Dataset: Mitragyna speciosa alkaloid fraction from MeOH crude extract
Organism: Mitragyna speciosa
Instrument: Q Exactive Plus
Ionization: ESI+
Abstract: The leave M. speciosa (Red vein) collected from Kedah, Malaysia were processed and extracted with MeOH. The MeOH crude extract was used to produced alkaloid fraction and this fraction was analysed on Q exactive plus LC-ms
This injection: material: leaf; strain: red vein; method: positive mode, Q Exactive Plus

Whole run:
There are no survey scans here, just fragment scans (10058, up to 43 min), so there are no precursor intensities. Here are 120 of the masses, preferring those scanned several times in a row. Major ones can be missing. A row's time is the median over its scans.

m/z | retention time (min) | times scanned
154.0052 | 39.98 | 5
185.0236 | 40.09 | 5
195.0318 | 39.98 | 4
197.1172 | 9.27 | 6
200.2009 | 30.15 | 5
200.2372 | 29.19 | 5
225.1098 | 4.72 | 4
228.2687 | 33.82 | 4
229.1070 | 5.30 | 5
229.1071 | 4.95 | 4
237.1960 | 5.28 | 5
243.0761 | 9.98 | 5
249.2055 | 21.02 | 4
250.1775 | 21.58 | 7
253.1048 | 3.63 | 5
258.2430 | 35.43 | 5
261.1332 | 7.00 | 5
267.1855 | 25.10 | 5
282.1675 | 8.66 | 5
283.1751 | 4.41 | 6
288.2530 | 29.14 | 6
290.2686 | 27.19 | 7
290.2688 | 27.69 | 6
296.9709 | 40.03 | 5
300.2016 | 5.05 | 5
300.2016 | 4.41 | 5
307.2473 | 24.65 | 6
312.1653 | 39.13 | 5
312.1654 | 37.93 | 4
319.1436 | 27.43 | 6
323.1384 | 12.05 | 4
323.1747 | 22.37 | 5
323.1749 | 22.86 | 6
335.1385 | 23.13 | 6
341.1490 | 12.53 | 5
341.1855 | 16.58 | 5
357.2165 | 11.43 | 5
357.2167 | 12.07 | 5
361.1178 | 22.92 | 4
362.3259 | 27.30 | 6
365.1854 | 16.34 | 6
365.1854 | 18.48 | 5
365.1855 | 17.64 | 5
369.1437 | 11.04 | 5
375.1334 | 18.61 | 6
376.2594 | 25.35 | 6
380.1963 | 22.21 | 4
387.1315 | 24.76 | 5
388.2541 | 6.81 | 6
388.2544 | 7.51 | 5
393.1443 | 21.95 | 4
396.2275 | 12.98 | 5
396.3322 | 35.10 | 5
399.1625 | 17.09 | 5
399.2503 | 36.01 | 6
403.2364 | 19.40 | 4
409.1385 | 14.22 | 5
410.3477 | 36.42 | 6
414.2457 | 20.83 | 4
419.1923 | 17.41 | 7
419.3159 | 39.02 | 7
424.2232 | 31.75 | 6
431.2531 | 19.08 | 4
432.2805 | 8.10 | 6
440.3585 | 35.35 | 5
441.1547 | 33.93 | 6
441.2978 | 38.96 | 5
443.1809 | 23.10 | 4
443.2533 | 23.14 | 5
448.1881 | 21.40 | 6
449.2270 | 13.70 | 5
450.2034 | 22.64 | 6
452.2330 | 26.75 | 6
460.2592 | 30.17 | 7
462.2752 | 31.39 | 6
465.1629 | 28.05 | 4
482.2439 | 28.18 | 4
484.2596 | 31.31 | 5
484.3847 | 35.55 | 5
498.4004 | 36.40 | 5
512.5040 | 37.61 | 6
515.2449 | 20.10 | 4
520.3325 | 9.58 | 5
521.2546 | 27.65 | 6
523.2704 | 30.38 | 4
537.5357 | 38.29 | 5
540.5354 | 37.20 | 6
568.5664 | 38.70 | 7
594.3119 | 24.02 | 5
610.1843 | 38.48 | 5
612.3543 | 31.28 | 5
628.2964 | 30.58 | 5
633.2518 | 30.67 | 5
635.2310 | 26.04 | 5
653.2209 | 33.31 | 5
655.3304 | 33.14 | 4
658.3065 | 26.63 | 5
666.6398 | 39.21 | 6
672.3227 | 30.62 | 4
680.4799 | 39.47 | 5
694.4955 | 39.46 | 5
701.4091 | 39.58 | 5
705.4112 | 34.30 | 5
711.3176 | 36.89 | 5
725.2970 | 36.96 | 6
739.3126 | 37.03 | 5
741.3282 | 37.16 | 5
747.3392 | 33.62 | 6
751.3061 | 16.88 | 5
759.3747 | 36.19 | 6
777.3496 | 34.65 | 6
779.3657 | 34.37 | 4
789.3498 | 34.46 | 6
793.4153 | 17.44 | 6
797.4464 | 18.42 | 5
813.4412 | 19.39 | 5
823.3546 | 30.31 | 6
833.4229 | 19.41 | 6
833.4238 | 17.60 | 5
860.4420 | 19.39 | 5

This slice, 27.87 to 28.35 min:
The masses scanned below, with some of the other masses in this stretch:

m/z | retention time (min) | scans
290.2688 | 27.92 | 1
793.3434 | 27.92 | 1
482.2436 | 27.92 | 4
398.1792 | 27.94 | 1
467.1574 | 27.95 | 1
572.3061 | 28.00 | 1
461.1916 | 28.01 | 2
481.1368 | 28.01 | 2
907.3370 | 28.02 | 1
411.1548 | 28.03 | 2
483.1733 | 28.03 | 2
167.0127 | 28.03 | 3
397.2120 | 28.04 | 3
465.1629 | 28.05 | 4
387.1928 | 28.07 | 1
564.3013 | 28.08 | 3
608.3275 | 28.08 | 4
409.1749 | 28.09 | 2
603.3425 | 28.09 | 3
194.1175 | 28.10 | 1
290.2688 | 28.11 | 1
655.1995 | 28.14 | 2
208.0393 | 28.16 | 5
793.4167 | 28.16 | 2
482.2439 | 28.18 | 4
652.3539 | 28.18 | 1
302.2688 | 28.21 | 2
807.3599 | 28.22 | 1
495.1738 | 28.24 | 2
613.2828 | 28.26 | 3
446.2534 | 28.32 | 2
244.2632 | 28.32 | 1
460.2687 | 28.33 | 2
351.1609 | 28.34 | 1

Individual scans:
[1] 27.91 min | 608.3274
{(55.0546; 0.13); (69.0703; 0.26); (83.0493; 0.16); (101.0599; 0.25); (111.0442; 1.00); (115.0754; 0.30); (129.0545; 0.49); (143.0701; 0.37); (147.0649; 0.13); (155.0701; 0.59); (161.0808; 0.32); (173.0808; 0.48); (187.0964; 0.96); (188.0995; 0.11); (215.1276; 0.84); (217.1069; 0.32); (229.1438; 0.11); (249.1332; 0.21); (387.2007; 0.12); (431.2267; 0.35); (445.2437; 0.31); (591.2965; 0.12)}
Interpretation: Fragment formulas: 215.1276 C11H19O4+, 187.0964 C9H15O4+, 111.0442 C6H7O2+. Ion C28H50NO13+, likely [M+NH4]+ of C28H46O13; structure open. (p = 0.98) Class: Carboxylic acids and derivatives.

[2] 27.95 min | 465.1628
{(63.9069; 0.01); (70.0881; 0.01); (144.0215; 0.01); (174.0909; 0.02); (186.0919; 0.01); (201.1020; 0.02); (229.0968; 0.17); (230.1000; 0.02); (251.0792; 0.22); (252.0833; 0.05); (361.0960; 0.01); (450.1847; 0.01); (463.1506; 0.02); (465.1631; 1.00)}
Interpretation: Ion formula C23H26N2NaO7+; adduct and structure open. This ion alone may not settle the call. (p = 0.92)

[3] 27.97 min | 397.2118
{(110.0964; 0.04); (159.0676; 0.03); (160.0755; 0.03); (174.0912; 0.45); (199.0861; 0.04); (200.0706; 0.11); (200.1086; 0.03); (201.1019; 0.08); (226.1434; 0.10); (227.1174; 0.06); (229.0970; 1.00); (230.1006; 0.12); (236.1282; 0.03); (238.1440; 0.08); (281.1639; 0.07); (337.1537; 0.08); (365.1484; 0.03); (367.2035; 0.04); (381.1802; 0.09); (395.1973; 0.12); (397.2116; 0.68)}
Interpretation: Candidate ion formulas, none certain: C23H29N2O4+, score 0.51. Top candidate: [M+H]+ of C23H28N2O4. Under C23H29N2O4+: assigned ions: 229.0970 C13H13N2O2+, 226.1434 C12H20NO3+, 200.0706 C12H10NO2+, 174.0912 C11H12NO+.

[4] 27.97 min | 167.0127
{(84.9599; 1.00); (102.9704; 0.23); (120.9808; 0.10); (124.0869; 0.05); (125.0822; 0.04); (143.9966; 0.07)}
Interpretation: Reads as inorganic or metal-containing ion. (p = 0.80)

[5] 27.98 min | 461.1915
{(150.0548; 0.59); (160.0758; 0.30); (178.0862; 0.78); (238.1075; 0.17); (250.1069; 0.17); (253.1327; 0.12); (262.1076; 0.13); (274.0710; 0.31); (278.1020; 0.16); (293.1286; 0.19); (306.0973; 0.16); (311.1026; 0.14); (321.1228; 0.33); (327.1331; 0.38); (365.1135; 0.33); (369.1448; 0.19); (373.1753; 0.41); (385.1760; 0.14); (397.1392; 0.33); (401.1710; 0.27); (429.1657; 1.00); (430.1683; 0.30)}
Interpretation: Fragments: 429.1657 C22H25N2O7+, 178.0862 C10H12NO2+. Ion C23H29N2O8+, likely [M+H]+ of C23H28N2O8; structure open. (p = 0.92)

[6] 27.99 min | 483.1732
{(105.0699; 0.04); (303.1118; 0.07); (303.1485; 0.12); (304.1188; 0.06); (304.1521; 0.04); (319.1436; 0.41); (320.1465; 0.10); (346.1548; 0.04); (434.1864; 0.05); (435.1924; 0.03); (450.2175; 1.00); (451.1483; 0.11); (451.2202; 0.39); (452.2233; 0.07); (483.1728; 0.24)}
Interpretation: Comes out with scan 5, and the two masses fit one molecule, C23H28N2O8, as [M+H]+ there and [M+Na]+ here. That would make the ion C23H28N2NaO8+.

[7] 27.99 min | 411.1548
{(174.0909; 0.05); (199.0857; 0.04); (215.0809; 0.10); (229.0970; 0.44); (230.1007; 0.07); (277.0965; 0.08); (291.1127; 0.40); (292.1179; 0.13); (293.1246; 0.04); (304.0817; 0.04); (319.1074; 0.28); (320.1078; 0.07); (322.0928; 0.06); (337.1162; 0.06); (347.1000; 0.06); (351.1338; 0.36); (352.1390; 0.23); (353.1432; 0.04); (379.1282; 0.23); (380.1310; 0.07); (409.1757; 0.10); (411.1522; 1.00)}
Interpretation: Losses from the precursor: CH4O to 379.1282, C2H4O2 to 351.1338.

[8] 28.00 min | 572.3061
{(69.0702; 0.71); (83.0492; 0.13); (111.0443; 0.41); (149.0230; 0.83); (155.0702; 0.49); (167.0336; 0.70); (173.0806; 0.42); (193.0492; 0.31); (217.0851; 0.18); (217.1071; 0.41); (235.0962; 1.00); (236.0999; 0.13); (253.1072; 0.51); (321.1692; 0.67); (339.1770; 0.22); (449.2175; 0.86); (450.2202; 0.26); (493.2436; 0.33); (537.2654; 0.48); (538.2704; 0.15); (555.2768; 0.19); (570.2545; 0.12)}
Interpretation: Assigned product ions: 321.1692 C18H25O5+, 253.1072 C13H17O5+, 235.0962 C13H15O4+, 167.0336 C8H7O4+, 149.0230 C8H5O3+, 69.0702 C5H9+. Best ion formula, uncertain: C28H46NO11+. (p = 0.54)

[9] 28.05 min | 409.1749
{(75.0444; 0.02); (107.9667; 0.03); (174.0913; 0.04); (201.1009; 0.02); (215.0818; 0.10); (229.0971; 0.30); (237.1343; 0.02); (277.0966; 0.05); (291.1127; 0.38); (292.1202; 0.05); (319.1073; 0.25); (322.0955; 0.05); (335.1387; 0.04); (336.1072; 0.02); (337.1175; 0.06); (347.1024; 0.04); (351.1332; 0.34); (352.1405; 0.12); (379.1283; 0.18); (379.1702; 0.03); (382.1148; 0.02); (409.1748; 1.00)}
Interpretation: Best ion formula, uncertain: C21H26N2NaO5+. This ion alone may not settle the call. (p = 0.72)

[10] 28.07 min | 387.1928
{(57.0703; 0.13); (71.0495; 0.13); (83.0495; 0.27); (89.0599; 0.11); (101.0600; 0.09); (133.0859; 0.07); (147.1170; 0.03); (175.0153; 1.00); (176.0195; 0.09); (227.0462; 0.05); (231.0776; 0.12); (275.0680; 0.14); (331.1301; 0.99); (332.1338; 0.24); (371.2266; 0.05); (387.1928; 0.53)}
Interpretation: Losses from the precursor: C4H8 to 331.1301. Best ion formula, uncertain: C21H27N2O5+. (p = 0.75)

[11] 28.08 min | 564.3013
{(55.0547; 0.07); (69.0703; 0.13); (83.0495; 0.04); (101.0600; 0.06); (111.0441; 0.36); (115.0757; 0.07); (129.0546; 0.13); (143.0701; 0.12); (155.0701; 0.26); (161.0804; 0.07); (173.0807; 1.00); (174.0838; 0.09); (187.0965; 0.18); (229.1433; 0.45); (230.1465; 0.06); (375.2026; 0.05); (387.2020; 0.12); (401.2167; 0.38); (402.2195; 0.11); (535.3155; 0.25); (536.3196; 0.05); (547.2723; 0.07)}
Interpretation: Peaks explained: 229.1433 C12H21O4+, 173.0807 C8H13O4+. Ion C26H46NO12+, likely [M+NH4]+ of C26H42O12; structure open. (p = 0.97) Class: Carboxylic acids and derivatives.

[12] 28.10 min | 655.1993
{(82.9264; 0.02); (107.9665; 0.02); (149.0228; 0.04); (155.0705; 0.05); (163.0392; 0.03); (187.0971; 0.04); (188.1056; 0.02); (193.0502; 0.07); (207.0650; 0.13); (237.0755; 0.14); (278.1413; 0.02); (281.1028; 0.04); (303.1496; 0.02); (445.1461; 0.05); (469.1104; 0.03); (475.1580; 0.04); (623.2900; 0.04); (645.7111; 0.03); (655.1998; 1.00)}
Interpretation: Fragments: 445.1461 C21H26NaO9+, 281.1028 C14H17O6+, 237.0755 C12H13O5+, 207.0650 C11H11O4+, 193.0502 C10H9O4+, 155.0705 C8H11O3+. Best ion formula, uncertain: C31H36NaO14+. (p = 0.55)

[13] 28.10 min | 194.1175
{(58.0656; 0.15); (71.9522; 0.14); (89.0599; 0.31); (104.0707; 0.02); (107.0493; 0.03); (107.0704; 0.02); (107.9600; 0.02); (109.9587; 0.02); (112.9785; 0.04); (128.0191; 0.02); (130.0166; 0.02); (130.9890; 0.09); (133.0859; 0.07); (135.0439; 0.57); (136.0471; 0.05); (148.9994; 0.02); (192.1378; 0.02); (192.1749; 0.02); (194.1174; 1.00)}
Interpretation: Losses from the precursor: C3H9N to 135.0439. Best ion formula, uncertain: C11H16NO2+. The call may need more than this one scan. (p = 0.83).
Possible structures for C11H16NO2 [M]+ (probability):
(4-carboxyphenyl)methyl-trimethylazanium, C[N+](C)(C)Cc1ccc(C(=O)O)cc1, p=0.30
none of these, p=0.70

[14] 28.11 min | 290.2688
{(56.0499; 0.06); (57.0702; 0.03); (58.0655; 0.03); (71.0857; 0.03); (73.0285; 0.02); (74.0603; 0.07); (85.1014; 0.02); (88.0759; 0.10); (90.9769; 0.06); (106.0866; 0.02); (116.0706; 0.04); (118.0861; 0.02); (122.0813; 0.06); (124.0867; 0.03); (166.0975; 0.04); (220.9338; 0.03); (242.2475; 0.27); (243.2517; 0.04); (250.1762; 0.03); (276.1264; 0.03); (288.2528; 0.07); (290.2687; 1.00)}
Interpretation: Fragments: 242.2475 C15H32NO+, 88.0759 C4H10NO+. Best ion formula, uncertain: C16H36NO3+. (p = 0.88)

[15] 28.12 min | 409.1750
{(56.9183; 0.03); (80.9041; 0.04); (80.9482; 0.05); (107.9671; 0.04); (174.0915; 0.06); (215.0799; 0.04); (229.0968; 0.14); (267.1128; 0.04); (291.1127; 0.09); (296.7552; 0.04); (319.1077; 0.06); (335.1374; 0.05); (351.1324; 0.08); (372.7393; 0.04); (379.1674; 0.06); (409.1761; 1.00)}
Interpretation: Best ion formula, uncertain: C21H26N2NaO5+. This ion alone may not settle the call. (p = 0.63)

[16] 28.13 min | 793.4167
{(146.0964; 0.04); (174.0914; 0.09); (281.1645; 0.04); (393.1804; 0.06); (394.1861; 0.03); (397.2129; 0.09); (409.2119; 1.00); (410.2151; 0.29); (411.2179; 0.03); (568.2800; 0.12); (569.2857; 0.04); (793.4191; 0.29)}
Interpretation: Assigned ions: 568.2800 C34H38N3O5+, 409.2119 C24H29N2O4+, 397.2129 C23H29N2O4+. Ion C46H57N4O8+, likely [M+H]+ of C46H56N4O8; structure open. (p = 0.88)

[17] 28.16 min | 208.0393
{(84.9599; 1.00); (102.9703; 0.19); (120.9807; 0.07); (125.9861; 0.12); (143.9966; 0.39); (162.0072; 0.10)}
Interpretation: Likely calcium adduct ion: CaC7H10N3O2+. (p = 0.80)

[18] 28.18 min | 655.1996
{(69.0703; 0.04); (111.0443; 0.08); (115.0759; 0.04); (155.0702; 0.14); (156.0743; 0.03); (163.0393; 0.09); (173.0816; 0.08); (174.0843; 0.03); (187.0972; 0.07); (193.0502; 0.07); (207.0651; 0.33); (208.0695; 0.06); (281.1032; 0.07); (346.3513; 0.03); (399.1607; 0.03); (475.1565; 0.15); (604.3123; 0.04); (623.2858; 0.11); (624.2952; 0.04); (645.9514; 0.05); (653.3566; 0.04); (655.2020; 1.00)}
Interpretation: Fragments with one fitting formula: 115.0759 C6H11O2+, 111.0443 C6H7O2+, 69.0703 C5H9+. Candidate ion formulas, none certain: C31H36NaO14+, score 0.18.

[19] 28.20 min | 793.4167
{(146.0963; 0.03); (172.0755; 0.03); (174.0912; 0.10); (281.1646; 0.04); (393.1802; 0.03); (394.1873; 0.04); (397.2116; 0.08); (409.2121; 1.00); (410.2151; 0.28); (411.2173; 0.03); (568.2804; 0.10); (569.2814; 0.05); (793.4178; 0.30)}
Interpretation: Peaks explained: 568.2804 C34H38N3O5+, 409.2121 C24H29N2O4+. Ion C46H57N4O8+, likely [M+H]+ of C46H56N4O8; structure open. (p = 0.88)

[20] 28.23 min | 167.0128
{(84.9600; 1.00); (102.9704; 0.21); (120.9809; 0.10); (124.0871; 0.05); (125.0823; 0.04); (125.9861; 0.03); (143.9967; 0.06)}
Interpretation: Reads as inorganic or metal-containing ion. (p = 0.80)

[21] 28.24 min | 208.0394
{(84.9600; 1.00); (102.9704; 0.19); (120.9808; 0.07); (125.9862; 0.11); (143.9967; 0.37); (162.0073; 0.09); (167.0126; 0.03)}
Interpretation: Likely calcium adduct ion: CaC7H10N3O2+. (p = 0.80)

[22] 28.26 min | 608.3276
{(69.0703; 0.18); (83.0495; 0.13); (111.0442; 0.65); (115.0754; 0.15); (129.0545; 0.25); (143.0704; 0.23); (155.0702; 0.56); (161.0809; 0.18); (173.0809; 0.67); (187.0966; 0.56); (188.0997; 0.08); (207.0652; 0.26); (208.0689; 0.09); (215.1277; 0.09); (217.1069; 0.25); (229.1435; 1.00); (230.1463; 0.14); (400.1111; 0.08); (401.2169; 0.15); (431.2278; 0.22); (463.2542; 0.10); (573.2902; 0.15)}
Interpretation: Fragments: 229.1435 C12H21O4+, 207.0652 C11H11O4+, 187.0966 C9H15O4+, 173.0809 C8H13O4+, 155.0702 C8H11O3+, 111.0442 C6H7O2+. Ion C28H50NO13+, likely [M+NH4]+ of C28H46O13; structure open. (p = 0.96) Class: Carboxylic acids and derivatives.

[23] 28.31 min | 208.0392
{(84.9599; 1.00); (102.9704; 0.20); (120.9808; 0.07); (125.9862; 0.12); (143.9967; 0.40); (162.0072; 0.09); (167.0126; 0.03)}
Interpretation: Likely calcium adduct ion: CaC7H10N3O2+. (p = 0.80)

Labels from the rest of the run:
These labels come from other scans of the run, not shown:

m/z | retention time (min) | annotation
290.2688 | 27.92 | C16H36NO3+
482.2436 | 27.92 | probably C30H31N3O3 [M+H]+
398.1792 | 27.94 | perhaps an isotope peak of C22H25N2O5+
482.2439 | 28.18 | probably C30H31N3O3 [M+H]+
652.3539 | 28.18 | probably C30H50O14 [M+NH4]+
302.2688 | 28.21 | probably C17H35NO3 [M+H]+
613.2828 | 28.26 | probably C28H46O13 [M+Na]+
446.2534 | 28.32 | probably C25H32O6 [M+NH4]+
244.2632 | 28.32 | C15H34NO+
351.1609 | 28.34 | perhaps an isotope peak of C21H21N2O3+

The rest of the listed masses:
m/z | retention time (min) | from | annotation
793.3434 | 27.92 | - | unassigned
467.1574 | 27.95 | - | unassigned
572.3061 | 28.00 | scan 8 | tentatively C28H46NO11+
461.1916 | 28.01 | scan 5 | probably C23H28N2O8 [M+H]+
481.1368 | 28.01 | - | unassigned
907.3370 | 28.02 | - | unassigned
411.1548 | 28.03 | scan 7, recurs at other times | unassigned (perhaps background, or a peak's tail)
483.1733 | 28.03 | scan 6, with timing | probably [M+Na]+ of the molecule that gives 461.1916 (C23H28N2O8)
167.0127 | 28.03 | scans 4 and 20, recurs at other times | probably an inorganic or metal-containing ion (perhaps background, or a peak's tail)
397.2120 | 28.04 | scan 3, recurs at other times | unassigned (perhaps background, or a peak's tail)
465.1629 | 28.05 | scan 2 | probably C23H26N2NaO7+
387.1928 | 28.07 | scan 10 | tentatively C21H27N2O5+
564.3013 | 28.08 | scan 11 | probably C26H42O12 [M+NH4]+
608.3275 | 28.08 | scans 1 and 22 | probably C28H46O13 [M+NH4]+
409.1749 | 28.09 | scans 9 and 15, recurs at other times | tentatively C21H26N2NaO5+ (perhaps background, or a peak's tail)
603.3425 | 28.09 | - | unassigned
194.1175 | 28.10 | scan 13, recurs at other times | tentatively C11H16NO2+ (perhaps background, or a peak's tail)
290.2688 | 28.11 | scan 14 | tentatively C16H36NO3+
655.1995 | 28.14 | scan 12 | tentatively C31H36NaO14+
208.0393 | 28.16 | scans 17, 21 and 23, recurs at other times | probably a calcium adduct ion (perhaps background, or a peak's tail)
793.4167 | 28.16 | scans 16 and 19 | probably C46H56N4O8 [M+H]+
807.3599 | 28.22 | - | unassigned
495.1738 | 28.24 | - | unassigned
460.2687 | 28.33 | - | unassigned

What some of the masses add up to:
- At 28.01 min, 2 masses probably come from one molecule, C23H28N2O8: 461.1916 [M+H]+ and 483.1733 [M+Na]+.